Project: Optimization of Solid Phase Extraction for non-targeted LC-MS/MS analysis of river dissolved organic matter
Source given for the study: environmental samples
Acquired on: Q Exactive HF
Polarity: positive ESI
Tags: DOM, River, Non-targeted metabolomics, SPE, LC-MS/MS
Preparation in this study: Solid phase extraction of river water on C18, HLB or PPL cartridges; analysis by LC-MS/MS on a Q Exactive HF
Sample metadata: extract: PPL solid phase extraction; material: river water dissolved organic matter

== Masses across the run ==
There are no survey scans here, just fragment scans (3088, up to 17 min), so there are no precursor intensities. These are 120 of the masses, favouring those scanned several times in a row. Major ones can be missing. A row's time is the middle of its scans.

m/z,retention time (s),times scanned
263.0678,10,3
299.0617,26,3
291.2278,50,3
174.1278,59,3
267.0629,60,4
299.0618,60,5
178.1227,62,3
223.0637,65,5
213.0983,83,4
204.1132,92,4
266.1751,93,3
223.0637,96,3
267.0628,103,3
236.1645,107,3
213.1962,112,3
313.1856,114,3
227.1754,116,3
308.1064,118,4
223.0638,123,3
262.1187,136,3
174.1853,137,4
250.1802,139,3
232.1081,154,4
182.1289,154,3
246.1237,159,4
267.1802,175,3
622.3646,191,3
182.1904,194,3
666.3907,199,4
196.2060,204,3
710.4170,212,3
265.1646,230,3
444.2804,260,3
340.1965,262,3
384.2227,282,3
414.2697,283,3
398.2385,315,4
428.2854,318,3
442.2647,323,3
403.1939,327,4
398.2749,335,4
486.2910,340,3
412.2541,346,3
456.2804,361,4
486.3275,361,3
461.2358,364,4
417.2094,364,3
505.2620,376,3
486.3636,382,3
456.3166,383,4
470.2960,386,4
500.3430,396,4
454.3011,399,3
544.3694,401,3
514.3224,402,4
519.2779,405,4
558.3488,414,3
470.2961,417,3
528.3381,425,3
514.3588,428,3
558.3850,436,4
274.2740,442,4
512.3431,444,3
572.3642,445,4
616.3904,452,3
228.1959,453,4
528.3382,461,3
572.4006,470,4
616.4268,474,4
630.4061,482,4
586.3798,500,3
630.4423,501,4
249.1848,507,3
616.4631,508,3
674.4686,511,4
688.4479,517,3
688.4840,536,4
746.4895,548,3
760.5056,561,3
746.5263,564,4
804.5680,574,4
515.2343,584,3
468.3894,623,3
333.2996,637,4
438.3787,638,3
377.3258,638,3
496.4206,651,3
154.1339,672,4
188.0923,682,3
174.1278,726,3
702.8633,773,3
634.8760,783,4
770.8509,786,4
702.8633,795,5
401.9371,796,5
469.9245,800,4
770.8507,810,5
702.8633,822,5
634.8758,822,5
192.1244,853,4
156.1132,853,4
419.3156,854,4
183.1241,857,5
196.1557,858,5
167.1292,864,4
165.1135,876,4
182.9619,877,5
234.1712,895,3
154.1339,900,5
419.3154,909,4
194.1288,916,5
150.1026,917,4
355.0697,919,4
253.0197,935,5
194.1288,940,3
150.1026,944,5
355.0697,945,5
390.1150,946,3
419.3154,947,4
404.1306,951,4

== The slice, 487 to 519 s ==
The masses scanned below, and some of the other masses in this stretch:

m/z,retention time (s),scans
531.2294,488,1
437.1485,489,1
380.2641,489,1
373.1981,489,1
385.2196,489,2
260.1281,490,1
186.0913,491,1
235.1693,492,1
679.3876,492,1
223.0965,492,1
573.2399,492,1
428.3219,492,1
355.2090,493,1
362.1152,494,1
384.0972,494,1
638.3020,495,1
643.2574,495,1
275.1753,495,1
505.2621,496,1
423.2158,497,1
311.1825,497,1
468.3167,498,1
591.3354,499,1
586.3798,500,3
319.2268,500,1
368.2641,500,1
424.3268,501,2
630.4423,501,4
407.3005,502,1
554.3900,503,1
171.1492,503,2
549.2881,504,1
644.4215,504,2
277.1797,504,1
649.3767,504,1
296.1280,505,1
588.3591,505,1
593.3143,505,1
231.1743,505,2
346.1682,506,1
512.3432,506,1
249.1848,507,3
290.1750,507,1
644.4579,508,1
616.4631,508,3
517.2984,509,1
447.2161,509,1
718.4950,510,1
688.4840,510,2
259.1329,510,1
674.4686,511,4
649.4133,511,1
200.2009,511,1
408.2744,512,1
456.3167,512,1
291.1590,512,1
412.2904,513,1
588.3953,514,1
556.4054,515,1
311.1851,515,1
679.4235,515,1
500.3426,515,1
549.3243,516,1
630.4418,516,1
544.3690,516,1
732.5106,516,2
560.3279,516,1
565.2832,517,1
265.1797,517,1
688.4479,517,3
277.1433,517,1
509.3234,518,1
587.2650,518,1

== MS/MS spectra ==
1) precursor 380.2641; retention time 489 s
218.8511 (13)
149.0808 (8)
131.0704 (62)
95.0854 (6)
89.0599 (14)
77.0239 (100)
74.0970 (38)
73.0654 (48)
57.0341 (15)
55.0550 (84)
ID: Ion formula C18H38NO7+; adduct and structure open. Confidence 0.92.
Peak formulas, by exact mass:
m/z 149.0808 C6H13O4+
m/z 131.0704 C6H11O3+
m/z 95.0854 C7H11+
m/z 89.0599 C4H9O2+
m/z 77.0239 C2H5O3+
m/z 73.0654 C4H9O+
m/z 57.0341 C3H5O+
m/z 55.0550 C4H7+

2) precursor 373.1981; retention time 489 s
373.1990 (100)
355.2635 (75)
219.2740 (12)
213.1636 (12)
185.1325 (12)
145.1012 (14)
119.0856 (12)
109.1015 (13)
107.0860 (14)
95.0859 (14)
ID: C20H30NaO5+; most likely C20H30O5 as [M+Na]+. No structure assigned. Confidence 0.73.
Peak formulas, by exact mass:
m/z 373.1990 precursor
m/z 213.1636 C16H21+ loss of C4H9NaO5
m/z 185.1325 C14H17+ loss of C6H13NaO5
m/z 145.1012 C11H13+
m/z 119.0856 C9H11+
m/z 109.1015 C8H13+
m/z 107.0860 C8H11+
m/z 95.0859 C7H11+

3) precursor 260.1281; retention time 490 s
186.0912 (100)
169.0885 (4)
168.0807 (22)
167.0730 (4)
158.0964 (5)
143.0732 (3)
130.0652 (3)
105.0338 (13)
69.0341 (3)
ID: C15H18NO3+; most likely C15H17NO3 as [M+H]+. No structure assigned. Confidence 0.75.
Peak formulas, by exact mass:
m/z 186.0912 C12H12NO+ loss of C3H6O2
m/z 168.0807 C12H10N+ loss of C3H8O3
m/z 158.0964 C11H12N+ loss of C4H6O3
m/z 105.0338 C7H5O+ loss of C8H13NO2

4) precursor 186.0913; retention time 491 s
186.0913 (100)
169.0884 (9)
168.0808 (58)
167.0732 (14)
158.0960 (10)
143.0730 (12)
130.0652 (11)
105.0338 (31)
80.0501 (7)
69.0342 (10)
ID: Ion formula C12H12NO+; adduct and structure open. Confidence 0.99.
Peak formulas, by exact mass:
m/z 186.0913 precursor
m/z 169.0884 C12H11N+•
m/z 168.0808 C12H10N+ loss of H2O
m/z 167.0732 C12H9N+•
m/z 158.0960 C11H12N+ loss of CO
m/z 143.0730 C10H9N+•
m/z 130.0652 C9H8N+ loss of C3H4O
m/z 105.0338 C7H5O+ loss of C5H7N
m/z 80.0501 C5H6N+ loss of C7H6O
m/z 69.0342 C4H5O+ loss of C8H7N

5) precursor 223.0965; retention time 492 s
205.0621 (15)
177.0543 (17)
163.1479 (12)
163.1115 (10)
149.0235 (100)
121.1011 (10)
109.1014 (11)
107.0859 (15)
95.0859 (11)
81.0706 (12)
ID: C12H15O4+; most likely C12H14O4 as [M+H]+. No structure assigned. Confidence 0.90.
Structure candidates for C12H14O4 [M+H]+, most likely first:
Diethyl phthalate, CCOC(=O)c1ccccc1C(=O)OCC, p=0.26
Monobutyl phthalate, CCCCOC(=O)c1ccccc1C(=O)O, p=0.17
other, p=0.57
Peak formulas, by exact mass:
m/z 177.0543 C10H9O3+ loss of C2H6O
m/z 149.0235 C8H5O3+ loss of C4H10O
m/z 121.1011 C9H13+ loss of C3H2O4
m/z 109.1014 C8H13+ loss of C4H2O4
m/z 107.0859 C8H11+ loss of C4H4O4
m/z 95.0859 C7H11+ loss of C5H4O4
m/z 81.0706 C6H9+ loss of C6H6O4

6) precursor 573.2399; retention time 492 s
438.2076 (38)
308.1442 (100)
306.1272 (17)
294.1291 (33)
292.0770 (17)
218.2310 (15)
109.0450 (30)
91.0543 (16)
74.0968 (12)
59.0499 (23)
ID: C33H34FN2O6+; most likely C33H33FN2O6 as [M+H]+. No structure assigned. Confidence 0.73.
Peak formulas, by exact mass:
m/z 306.1272 C17H19FO4+•
m/z 109.0450 C7H6F+
m/z 91.0543 C7H7+
m/z 74.0968 C4H12N+
m/z 59.0499 C3H7O+

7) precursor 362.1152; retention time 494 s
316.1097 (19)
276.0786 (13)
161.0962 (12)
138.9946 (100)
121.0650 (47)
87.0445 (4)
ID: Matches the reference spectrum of bezafibrate. Formula C19H20ClNO4, ion [M+H]+, structure CC(C)(Oc1ccc(CCNC(=O)c2ccc(Cl)cc2)cc1)C(=O)O. Compound class: Benzene and substituted derivatives.
Peak formulas, by exact mass:
m/z 316.1097 C18H19ClNO2+ loss of CH2O2
m/z 276.0786 C15H15ClNO2+ from *Oc1ccc(CCNC(=O)c2ccc(Cl)cc2)cc1
m/z 161.0962 C11H13O+
m/z 138.9946 C7H4ClO+ from *C(=O)c1ccc(Cl)cc1
m/z 121.0650 C8H9O+
m/z 87.0445 C4H7O2+ from *C(C)(C)C(=O)O

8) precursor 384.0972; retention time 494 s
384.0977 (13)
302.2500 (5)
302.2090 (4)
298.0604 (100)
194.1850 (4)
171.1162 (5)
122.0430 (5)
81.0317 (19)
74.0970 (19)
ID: Elutes with scan 7, and the two masses fit one molecule, C19H20ClNO4, as [M+H]+ there and [M+Na]+ here. [M+Na]+ of C19H20ClNO4; best candidate, uncertain: bezafibrate, CC(C)(Oc1ccc(CCNC(=O)c2ccc(Cl)cc2)cc1)C(=O)O. Confidence 0.66. Class: Benzene and substituted derivatives.
Structure candidates for C19H20ClNO4 [M+Na]+, most likely first:
bezafibrate, CC(C)(Oc1ccc(CCNC(=O)c2ccc(Cl)cc2)cc1)C(=O)O, p=0.66
other, p=0.34
Peak formulas, by exact mass:
m/z 384.0977 precursor
m/z 298.0604 C15H14ClNNaO2+ loss of C4H6O2
m/z 171.1162 C13H15+
m/z 81.0317 C3H6NaO+
m/z 74.0970 C4H12N+

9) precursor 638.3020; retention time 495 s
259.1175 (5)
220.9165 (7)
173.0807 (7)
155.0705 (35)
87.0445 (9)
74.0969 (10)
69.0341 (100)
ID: [M+NH4]+ of C28H44O15, probably CC(O)CC(=O)OC(C)CC(=O)OC(C)CC(=O)OC(C)CC(=O)OC(C)CC(=O)OC(C)CC(=O)OC(C)CC(=O)O. Confidence 0.76. Class: Carboxylic acids and derivatives.
Structure candidates for C28H44O15 [M+NH4]+, most likely first:
CC(O)CC(=O)OC(C)CC(=O)OC(C)CC(=O)OC(C)CC(=O)OC(C)CC(=O)OC(C)CC(=O)OC(C)CC(=O)O, p=0.76
other, p=0.24
Peak formulas, by exact mass:
m/z 259.1175 C12H19O6+
m/z 173.0807 C8H13O4+
m/z 155.0705 C8H11O3+
m/z 87.0445 C4H7O2+
m/z 69.0341 C4H5O+

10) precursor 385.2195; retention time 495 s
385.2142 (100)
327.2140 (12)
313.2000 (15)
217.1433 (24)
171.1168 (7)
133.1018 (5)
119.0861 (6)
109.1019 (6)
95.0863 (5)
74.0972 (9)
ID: Fragments with one fitting formula: 171.1168 C13H15+, 133.1018 C10H13+, 119.0861 C9H11+. Formula: undetermined. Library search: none.

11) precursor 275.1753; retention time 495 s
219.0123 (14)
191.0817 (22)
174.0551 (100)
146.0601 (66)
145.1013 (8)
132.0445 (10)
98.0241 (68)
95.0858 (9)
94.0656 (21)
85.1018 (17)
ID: C16H23N2O2+; most likely C16H22N2O2 as [M+H]+. No structure assigned. Confidence 0.75.
Peak formulas, by exact mass:
m/z 191.0817 C10H11N2O2+ loss of C6H12
m/z 174.0551 C10H8NO2+ loss of C6H15N
m/z 146.0601 C9H8NO+ loss of C7H15NO
m/z 145.1013 C11H13+ loss of C5H10N2O2
m/z 132.0445 C8H6NO+ loss of C8H17NO
m/z 98.0241 C4H4NO2+ loss of C12H19N
m/z 95.0858 C7H11+ loss of C9H12N2O2
m/z 94.0656 C6H8N+ loss of C10H15NO2
m/z 85.1018 C6H13+ loss of C10H10N2O2

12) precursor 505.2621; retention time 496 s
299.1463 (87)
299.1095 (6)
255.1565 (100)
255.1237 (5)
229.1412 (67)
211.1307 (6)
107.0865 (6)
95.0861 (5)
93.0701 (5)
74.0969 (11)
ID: Fragments with one fitting formula: 95.0861 C7H11+, 93.0701 C7H9+, 74.0969 C4H12N+. Formula: undetermined. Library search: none.

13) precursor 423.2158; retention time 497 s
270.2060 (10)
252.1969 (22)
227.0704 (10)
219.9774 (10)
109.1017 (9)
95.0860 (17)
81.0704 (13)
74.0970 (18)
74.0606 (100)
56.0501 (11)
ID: Fragments with one fitting formula: 109.1017 C8H13+, 95.0860 C7H11+, 81.0704 C6H9+, 74.0606 C3H8NO+. Formula: undetermined. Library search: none.

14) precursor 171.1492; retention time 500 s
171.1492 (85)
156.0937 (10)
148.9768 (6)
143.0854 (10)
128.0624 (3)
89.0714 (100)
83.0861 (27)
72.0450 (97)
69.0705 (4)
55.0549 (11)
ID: C9H19N2O+; most likely C9H18N2O as [M+H]+. No structure assigned. Confidence 0.89.
Structure candidates for C9H18N2O [M+H]+, most likely first:
3-Cyclohexyl-1,1-dimethylurea, CN(C)C(=O)NC1CCCCC1, p=0.24
other, p=0.76
Peak formulas, by exact mass:
m/z 171.1492 precursor
m/z 89.0714 C3H9N2O+ loss of C6H10
m/z 83.0861 C6H11+ loss of C3H8N2O
m/z 72.0450 C3H6NO+ loss of C6H13N
m/z 69.0705 C5H9+ loss of C4H10N2O
m/z 55.0549 C4H7+ loss of C5H12N2O

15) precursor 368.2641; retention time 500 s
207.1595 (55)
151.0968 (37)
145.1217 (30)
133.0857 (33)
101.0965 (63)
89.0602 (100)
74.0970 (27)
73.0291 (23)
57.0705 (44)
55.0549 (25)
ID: Ion formula C17H38NO7+; adduct and structure open. Confidence 0.97.
Peak formulas, by exact mass:
m/z 207.1595 C10H23O4+ loss of C7H15NO3
m/z 151.0968 C6H15O4+
m/z 145.1217 C8H17O2+
m/z 133.0857 C6H13O3+
m/z 101.0965 C6H13O+
m/z 89.0602 C4H9O2+
m/z 73.0291 C3H5O2+
m/z 57.0705 C4H9+
m/z 55.0549 C4H7+

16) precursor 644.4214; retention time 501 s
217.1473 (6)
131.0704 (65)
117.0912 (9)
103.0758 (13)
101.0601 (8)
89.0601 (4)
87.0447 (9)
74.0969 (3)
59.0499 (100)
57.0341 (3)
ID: C30H62NO13+; most likely C30H58O13 as [M+NH4]+. No structure assigned. Confidence 0.88.
Peak formulas, by exact mass:
m/z 131.0704 C6H11O3+
m/z 117.0912 C6H13O2+
m/z 103.0758 C5H11O2+
m/z 101.0601 C5H9O2+
m/z 89.0601 C4H9O2+
m/z 87.0447 C4H7O2+
m/z 59.0499 C3H7O+

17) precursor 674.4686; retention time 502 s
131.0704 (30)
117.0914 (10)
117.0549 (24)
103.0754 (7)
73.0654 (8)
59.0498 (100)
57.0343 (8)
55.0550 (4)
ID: Tentative composition C32H68NO13+. Confidence 0.67.
Structure candidates for C32H64O13 [M+NH4]+, most likely first:
CC(O)COC(C)COC(C)COC(C)COC(C)COC(C)COC(C)COC(C)COC(C)COC(C)COCC(=O)O (in silico), p=0.13
other, p=0.87
Peak formulas, by exact mass:
m/z 131.0704 C6H11O3+
m/z 117.0914 C6H13O2+
m/z 117.0549 C5H9O3+
m/z 103.0754 C5H11O2+
m/z 73.0654 C4H9O+
m/z 59.0498 C3H7O+
m/z 57.0343 C3H5O+

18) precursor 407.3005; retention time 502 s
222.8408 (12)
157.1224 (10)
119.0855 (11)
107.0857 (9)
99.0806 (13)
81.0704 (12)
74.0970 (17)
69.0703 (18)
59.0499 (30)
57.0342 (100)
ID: Fragments with one fitting formula: 157.1224 C9H17O2+, 119.0855 C9H11+, 107.0857 C8H11+, 99.0806 C6H11O+, 81.0704 C6H9+, 74.0970 C4H12N+, 69.0703 C5H9+. Formula: undetermined. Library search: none.

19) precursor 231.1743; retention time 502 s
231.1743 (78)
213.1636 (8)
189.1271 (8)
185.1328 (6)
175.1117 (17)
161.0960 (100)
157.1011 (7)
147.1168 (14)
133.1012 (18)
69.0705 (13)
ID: Ion formula C16H23O+; adduct and structure open. Confidence 0.99.
Peak formulas, by exact mass:
m/z 231.1743 precursor
m/z 213.1636 C16H21+ loss of H2O
m/z 189.1271 C13H17O+ loss of C3H6
m/z 185.1328 C14H17+ loss of C2H6O
m/z 175.1117 C12H15O+ loss of C4H8
m/z 161.0960 C11H13O+ loss of C5H10
m/z 157.1011 C12H13+ loss of C4H10O
m/z 147.1168 C11H15+ loss of C5H8O
m/z 133.1012 C10H13+ loss of C6H10O
m/z 69.0705 C5H9+ loss of C11H14O

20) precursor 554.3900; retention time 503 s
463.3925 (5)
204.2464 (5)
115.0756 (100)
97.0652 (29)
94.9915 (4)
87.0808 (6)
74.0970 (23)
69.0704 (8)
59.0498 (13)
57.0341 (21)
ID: Ion formula C27H56NO10+; adduct and structure open. Confidence 0.94.
Peak formulas, by exact mass:
m/z 115.0756 C6H11O2+
m/z 97.0652 C6H9O+
m/z 87.0808 C5H11O+
m/z 69.0704 C5H9+
m/z 59.0498 C3H7O+
m/z 57.0341 C3H5O+

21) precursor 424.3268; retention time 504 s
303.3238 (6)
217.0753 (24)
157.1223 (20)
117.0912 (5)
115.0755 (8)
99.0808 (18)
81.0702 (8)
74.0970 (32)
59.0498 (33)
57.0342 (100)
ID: Tentative composition C21H46NO7+. Confidence 0.66.
Peak formulas, by exact mass:
m/z 157.1223 C9H17O2+
m/z 117.0912 C6H13O2+
m/z 115.0755 C6H11O2+
m/z 99.0808 C6H11O+
m/z 81.0702 C6H9+
m/z 59.0498 C3H7O+
m/z 57.0342 C3H5O+

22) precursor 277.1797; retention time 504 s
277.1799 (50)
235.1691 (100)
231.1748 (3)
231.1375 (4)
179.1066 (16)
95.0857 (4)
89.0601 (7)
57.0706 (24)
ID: Ion formula C17H25O3+; adduct and structure open. Confidence 0.99.
Peak formulas, by exact mass:
m/z 277.1799 precursor
m/z 235.1691 C15H23O2+ loss of C2H2O
m/z 231.1375 C15H19O2+ loss of C2H6O
m/z 179.1066 C11H15O2+ loss of C6H10O
m/z 57.0706 C4H9+

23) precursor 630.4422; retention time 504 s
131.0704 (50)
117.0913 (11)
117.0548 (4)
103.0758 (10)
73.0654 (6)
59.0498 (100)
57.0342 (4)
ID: C30H64NO12+; most likely C30H60O12 as [M+NH4]+. No structure assigned. Confidence 0.94.
Structure candidates for C30H60O12 [M+NH4]+, most likely first:
CC(O)COC(C)COC(C)COC(C)COC(C)COC(C)COC(C)COC(C)COC(C)COC(C)C(=O)O (in silico), p=0.11
CC(O)COC(C)COC(C)COC(C)COC(C)COC(C)COC(C)COC(C)COC(C)COCCC(=O)O, p=0.04
other, p=0.85
Peak formulas, by exact mass:
m/z 131.0704 C6H11O3+
m/z 117.0913 C6H13O2+
m/z 117.0548 C5H9O3+
m/z 103.0758 C5H11O2+
m/z 73.0654 C4H9O+
m/z 59.0498 C3H7O+

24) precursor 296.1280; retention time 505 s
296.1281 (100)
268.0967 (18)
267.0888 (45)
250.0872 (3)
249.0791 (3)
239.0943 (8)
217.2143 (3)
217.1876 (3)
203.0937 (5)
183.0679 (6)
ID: C18H18NO3+; most likely C18H17NO3 as [M+H]+. No structure assigned. Confidence 0.72.
Peak formulas, by exact mass:
m/z 296.1281 precursor
m/z 268.0967 C16H14NO3+ loss of C2H4
m/z 267.0888 C16H13NO3+•
m/z 250.0872 C16H12NO2+ loss of C2H6O
m/z 239.0943 C15H13NO2+•
m/z 203.0937 C12H13NO2+•
m/z 183.0679 C12H9NO+•

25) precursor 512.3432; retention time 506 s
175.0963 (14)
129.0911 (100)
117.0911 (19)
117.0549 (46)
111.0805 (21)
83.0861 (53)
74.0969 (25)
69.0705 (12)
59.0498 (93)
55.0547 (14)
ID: Fragments with one fitting formula: 129.0911 C7H13O2+, 117.0911 C6H13O2+, 117.0549 C5H9O3+, 111.0805 C7H11O+, 83.0861 C6H11+, 74.0969 C4H12N+, 69.0705 C5H9+, 55.0547 C4H7+. Formula: undetermined. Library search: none.

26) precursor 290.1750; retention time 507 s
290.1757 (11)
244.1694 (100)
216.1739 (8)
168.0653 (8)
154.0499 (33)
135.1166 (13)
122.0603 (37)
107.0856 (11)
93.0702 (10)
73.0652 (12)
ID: Ion formula C17H24NO3+; adduct and structure open. Confidence 1.00.
Peak formulas, by exact mass:
m/z 290.1757 precursor
m/z 244.1694 C16H22NO+ loss of CH2O2
m/z 168.0653 C8H10NO3+ loss of C9H14
m/z 154.0499 C7H8NO3+ loss of C10H16
m/z 135.1166 C10H15+ loss of C7H9NO3
m/z 122.0603 C7H8NO+ loss of C10H16O2
m/z 107.0856 C8H11+ loss of C9H13NO3
m/z 93.0702 C7H9+ loss of C10H15NO3
m/z 73.0652 C4H9O+

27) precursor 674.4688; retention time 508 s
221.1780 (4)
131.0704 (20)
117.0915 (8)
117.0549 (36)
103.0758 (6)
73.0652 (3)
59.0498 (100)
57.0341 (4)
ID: Tentative composition C32H68NO13+. Confidence 0.67.
Structure candidates for C32H64O13 [M+NH4]+, most likely first:
CC(O)COC(C)COC(C)COC(C)COC(C)COC(C)COC(C)COC(C)COC(C)COC(C)COCC(=O)O (in silico), p=0.13
other, p=0.87
Peak formulas, by exact mass:
m/z 131.0704 C6H11O3+
m/z 117.0915 C6H13O2+
m/z 117.0549 C5H9O3+
m/z 103.0758 C5H11O2+
m/z 59.0498 C3H7O+

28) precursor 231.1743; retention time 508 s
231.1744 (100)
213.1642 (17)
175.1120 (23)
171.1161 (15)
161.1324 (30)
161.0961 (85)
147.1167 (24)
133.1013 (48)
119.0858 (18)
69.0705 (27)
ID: Ion formula C16H23O+; adduct and structure open. Confidence 0.99.
Peak formulas, by exact mass:
m/z 231.1744 precursor
m/z 213.1642 C16H21+ loss of H2O
m/z 175.1120 C12H15O+ loss of C4H8
m/z 171.1161 C13H15+ loss of C3H8O
m/z 161.1324 C12H17+ loss of C4H6O
m/z 161.0961 C11H13O+ loss of C5H10
m/z 147.1167 C11H15+ loss of C5H8O
m/z 133.1013 C10H13+ loss of C6H10O
m/z 119.0858 C9H11+ loss of C7H12O
m/z 69.0705 C5H9+ loss of C11H14O

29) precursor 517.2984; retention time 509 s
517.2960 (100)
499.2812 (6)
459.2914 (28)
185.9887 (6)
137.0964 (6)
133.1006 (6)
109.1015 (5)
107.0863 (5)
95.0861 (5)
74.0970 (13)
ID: Fragments with one fitting formula: 137.0964 C9H13O+, 109.1015 C8H13+, 95.0861 C7H11+, 74.0970 C4H12N+. Formula: undetermined. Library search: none.

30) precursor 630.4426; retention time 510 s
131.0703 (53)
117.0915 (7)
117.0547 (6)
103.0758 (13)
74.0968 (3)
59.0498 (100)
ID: C30H64NO12+; most likely C30H60O12 as [M+NH4]+. No structure assigned. Confidence 0.94.
Structure candidates for C30H60O12 [M+NH4]+, most likely first:
CC(O)COC(C)COC(C)COC(C)COC(C)COC(C)COC(C)COC(C)COC(C)COC(C)C(=O)O (in silico), p=0.11
CC(O)COC(C)COC(C)COC(C)COC(C)COC(C)COC(C)COC(C)COC(C)COCCC(=O)O, p=0.04
other, p=0.85
Peak formulas, by exact mass:
m/z 131.0703 C6H11O3+
m/z 117.0915 C6H13O2+
m/z 117.0547 C5H9O3+
m/z 103.0758 C5H11O2+
m/z 59.0498 C3H7O+

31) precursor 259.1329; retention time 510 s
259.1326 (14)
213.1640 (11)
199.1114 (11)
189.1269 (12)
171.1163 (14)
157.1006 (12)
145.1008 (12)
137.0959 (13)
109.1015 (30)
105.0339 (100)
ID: C16H19O3+; most likely C16H18O3 as [M+H]+. No structure assigned. Confidence 0.72.
Peak formulas, by exact mass:
m/z 259.1326 precursor
m/z 199.1114 C14H15O+ loss of C2H4O2
m/z 189.1269 C13H17O+ loss of C3H2O2
m/z 171.1163 C13H15+ loss of C3H4O3
m/z 157.1006 C12H13+ loss of C4H6O3
m/z 145.1008 C11H13+ loss of C5H6O3
m/z 137.0959 C9H13O+ loss of C7H6O2
m/z 109.1015 C8H13+ loss of C8H6O3
m/z 105.0339 C7H5O+ loss of C9H14O2

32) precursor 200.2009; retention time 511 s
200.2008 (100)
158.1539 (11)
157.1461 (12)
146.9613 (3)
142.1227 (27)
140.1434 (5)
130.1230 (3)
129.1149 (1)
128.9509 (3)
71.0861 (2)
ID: C12H26NO+; most likely C12H25NO as [M+H]+. No structure assigned. Confidence 0.95.
Peak formulas, by exact mass:
m/z 200.2008 precursor
m/z 158.1539 C9H20NO+ loss of C3H6
m/z 142.1227 C8H16NO+ loss of C4H10
m/z 140.1434 C9H18N+ loss of C3H8O
m/z 130.1230 C7H16NO+ loss of C5H10
m/z 71.0861 C5H11+ loss of C7H15NO

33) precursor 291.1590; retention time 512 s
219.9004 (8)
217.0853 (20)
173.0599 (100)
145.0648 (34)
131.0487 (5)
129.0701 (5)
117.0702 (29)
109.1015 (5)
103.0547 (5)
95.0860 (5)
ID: C17H23O4+; most likely C17H22O4 as [M+H]+. No structure assigned. Confidence 0.87.
Peak formulas, by exact mass:
m/z 217.0853 C13H13O3+ loss of C4H10O
m/z 173.0599 C11H9O2+ loss of C6H14O2
m/z 145.0648 C10H9O+ loss of C7H14O3
m/z 131.0487 C9H7O+ loss of C8H16O3
m/z 129.0701 C10H9+ loss of C7H14O4
m/z 117.0702 C9H9+ loss of C8H14O4
m/z 109.1015 C8H13+ loss of C9H10O4
m/z 103.0547 C8H7+ loss of C9H16O4
m/z 95.0860 C7H11+ loss of C10H12O4

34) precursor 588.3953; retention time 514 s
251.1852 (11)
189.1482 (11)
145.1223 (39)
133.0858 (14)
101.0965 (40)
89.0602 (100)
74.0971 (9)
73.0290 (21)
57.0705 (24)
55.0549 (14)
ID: C27H58NO12+; most likely C27H54O12 as [M+NH4]+. No structure assigned. Confidence 0.98.
Peak formulas, by exact mass:
m/z 251.1852 C12H27O5+
m/z 189.1482 C10H21O3+
m/z 145.1223 C8H17O2+
m/z 133.0858 C6H13O3+
m/z 101.0965 C6H13O+
m/z 89.0602 C4H9O2+
m/z 73.0290 C3H5O2+
m/z 57.0705 C4H9+
m/z 55.0549 C4H7+

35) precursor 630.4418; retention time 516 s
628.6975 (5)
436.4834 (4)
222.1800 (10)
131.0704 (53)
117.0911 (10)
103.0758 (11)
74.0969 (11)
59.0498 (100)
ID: C30H64NO12+; most likely C30H60O12 as [M+NH4]+. No structure assigned. Confidence 0.93.
Structure candidates for C30H60O12 [M+NH4]+, most likely first:
CC(O)COC(C)COC(C)COC(C)COC(C)COC(C)COC(C)COC(C)COC(C)COC(C)C(=O)O (in silico), p=0.11
CC(O)COC(C)COC(C)COC(C)COC(C)COC(C)COC(C)COC(C)COC(C)COCCC(=O)O, p=0.04
other, p=0.85
Peak formulas, by exact mass:
m/z 131.0704 C6H11O3+
m/z 117.0911 C6H13O2+
m/z 103.0758 C5H11O2+
m/z 59.0498 C3H7O+

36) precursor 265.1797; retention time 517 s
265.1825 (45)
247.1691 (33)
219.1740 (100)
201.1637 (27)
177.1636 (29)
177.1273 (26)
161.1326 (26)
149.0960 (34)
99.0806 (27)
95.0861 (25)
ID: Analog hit: 5-hydroxyculmorin | CC1(C)C(O)CCC2(C)C3C(O)CC2(C)C(O)C31 | [M+H-H2O]+ | delta +27.9949 | +CO. (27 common, 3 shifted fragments) That gives C16H25O3+. The link is tentative.
Peak formulas, by exact mass:
m/z 265.1825 precursor
m/z 247.1691 C16H23O2+ loss of H2O
m/z 219.1740 C15H23O+ loss of CH2O2
m/z 201.1637 C15H21+ loss of CH2O2 + H2O
m/z 177.1636 C13H21+ loss of C3H4O3
m/z 177.1273 C12H17O+ loss of C4H8O2
m/z 161.1326 C12H17+ loss of C4H8O3
m/z 149.0960 C10H13O+ loss of C6H12O2
m/z 99.0806 C6H11O+ loss of C10H14O2
m/z 95.0861 C7H11+ loss of C9H14O3

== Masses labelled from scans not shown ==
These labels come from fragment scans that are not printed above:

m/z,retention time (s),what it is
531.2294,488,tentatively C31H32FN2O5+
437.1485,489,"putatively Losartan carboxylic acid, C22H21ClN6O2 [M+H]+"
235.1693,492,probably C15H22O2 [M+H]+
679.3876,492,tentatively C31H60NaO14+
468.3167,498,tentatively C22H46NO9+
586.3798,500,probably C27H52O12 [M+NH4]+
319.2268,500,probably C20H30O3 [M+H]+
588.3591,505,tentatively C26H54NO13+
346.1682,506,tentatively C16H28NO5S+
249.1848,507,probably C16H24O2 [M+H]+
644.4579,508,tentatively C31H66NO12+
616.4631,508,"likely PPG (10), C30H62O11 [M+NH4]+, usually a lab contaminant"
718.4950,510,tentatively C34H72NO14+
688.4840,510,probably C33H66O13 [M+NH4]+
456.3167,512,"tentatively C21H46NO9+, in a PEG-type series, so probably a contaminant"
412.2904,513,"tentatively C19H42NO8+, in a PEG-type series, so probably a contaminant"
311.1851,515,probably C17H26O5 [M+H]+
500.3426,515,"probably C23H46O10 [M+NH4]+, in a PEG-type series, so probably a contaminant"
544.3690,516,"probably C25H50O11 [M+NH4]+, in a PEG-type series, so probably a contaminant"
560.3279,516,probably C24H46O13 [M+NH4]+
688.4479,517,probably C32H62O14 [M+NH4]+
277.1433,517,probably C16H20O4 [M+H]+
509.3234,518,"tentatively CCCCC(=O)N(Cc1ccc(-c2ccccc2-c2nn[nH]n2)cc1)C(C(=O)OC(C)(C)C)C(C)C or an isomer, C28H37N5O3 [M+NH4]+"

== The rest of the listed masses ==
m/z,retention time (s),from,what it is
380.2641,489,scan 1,C18H38NO7+
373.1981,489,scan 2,probably C20H30O5 [M+Na]+
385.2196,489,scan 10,not assigned
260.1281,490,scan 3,probably C15H17NO3 [M+H]+
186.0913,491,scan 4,C12H12NO+
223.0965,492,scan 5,probably C12H14O4 [M+H]+
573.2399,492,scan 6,probably C33H33FN2O6 [M+H]+
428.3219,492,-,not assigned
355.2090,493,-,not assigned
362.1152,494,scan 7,"putatively bezafibrate, C19H20ClNO4 [M+H]+"
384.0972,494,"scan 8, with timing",probably [M+Na]+ of the molecule that gives 362.1152 (putatively bezafibrate)
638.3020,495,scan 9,"likely CC(O)CC(=O)OC(C)CC(=O)OC(C)CC(=O)OC(C)CC(=O)OC(C)CC(=O)OC(C)CC(=O)OC(C)CC(=O)O, C28H44O15 [M+NH4]+, usually a lab contaminant"
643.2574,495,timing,"probably [M+Na]+ of the molecule that gives 638.3020 (C28H44O15), usually a lab contaminant"
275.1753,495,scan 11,probably C16H22N2O2 [M+H]+
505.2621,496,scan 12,not assigned
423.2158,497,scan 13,not assigned
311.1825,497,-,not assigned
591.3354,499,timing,probably [M+Na]+ of the molecule that gives 586.3798 (C27H52O12)
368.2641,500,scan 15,"C17H38NO7+, in a PEG-type series, so probably a contaminant"
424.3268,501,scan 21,tentatively C21H46NO7+
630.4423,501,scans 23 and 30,probably C30H60O12 [M+NH4]+
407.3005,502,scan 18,not assigned
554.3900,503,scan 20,C27H56NO10+
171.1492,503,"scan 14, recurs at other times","probably C9H18N2O [M+H]+ (perhaps background, or a peak's tail)"
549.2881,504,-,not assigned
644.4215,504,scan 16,probably C30H58O13 [M+NH4]+
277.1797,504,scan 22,C17H25O3+
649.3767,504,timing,probably [M+Na]+ of the molecule that gives 644.4215 (C30H58O13)
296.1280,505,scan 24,probably C18H17NO3 [M+H]+
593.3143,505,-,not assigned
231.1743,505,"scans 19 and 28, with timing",probably [M+H-H2O]+ of the molecule that gives 249.1848 (C16H24O2)
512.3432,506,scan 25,not assigned
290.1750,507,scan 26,C17H24NO3+
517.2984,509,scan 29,not assigned
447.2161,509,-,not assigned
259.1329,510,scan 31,probably C16H18O3 [M+H]+
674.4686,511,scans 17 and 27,tentatively C32H68NO13+
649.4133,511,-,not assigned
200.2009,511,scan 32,probably C12H25NO [M+H]+
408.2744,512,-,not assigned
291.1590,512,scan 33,probably C17H22O4 [M+H]+
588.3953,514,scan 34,"probably C27H54O12 [M+NH4]+, in a PEG-type series, so probably a contaminant"
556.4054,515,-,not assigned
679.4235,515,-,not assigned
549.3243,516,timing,"probably [M+Na]+ of the molecule that gives 544.3690 (C25H50O11), in a PEG-type series, so probably a contaminant"
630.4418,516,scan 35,probably C30H60O12 [M+NH4]+
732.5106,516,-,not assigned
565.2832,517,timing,probably [M+Na]+ of the molecule that gives 560.3279 (C24H46O13)
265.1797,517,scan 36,C16H25O3+
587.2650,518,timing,probably [M+2Na-H]+ of the molecule that gives 560.3279 (C24H46O13)

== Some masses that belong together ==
- At 494 s, 2 masses probably come from one molecule, putatively bezafibrate (C19H20ClNO4): 362.1152 [M+H]+ and 384.0972 [M+Na]+.
- At 495 s, 2 masses probably come from one molecule, likely CC(O)CC(=O)OC(C)CC(=O)OC(C)CC(=O)OC(C)CC(=O)OC(C)CC(=O)OC(C)CC(=O)OC(C)CC(=O)O (C28H44O15), usually a lab contaminant: 638.3020 [M+NH4]+ and 643.2574 [M+Na]+.
- At 500 s, 2 masses probably come from one molecule, C27H52O12: 586.3798 [M+NH4]+ and 591.3354 [M+Na]+.
- At 504 s, 2 masses probably come from one molecule, C30H58O13: 644.4215 [M+NH4]+ and 649.3767 [M+Na]+.
- At 507 s, 2 masses probably come from one molecule, C16H24O2: 249.1848 [M+H]+ and 231.1743 [M+H-H2O]+.
- At 516 s, 2 masses probably come from one molecule, C25H50O11, in a PEG-type series, so probably a contaminant: 544.3690 [M+NH4]+ and 549.3243 [M+Na]+.
- At 516 s, 3 masses probably come from one molecule, C24H46O13: 560.3279 [M+NH4]+, 565.2832 [M+Na]+ and 587.2650 [M+2Na-H]+.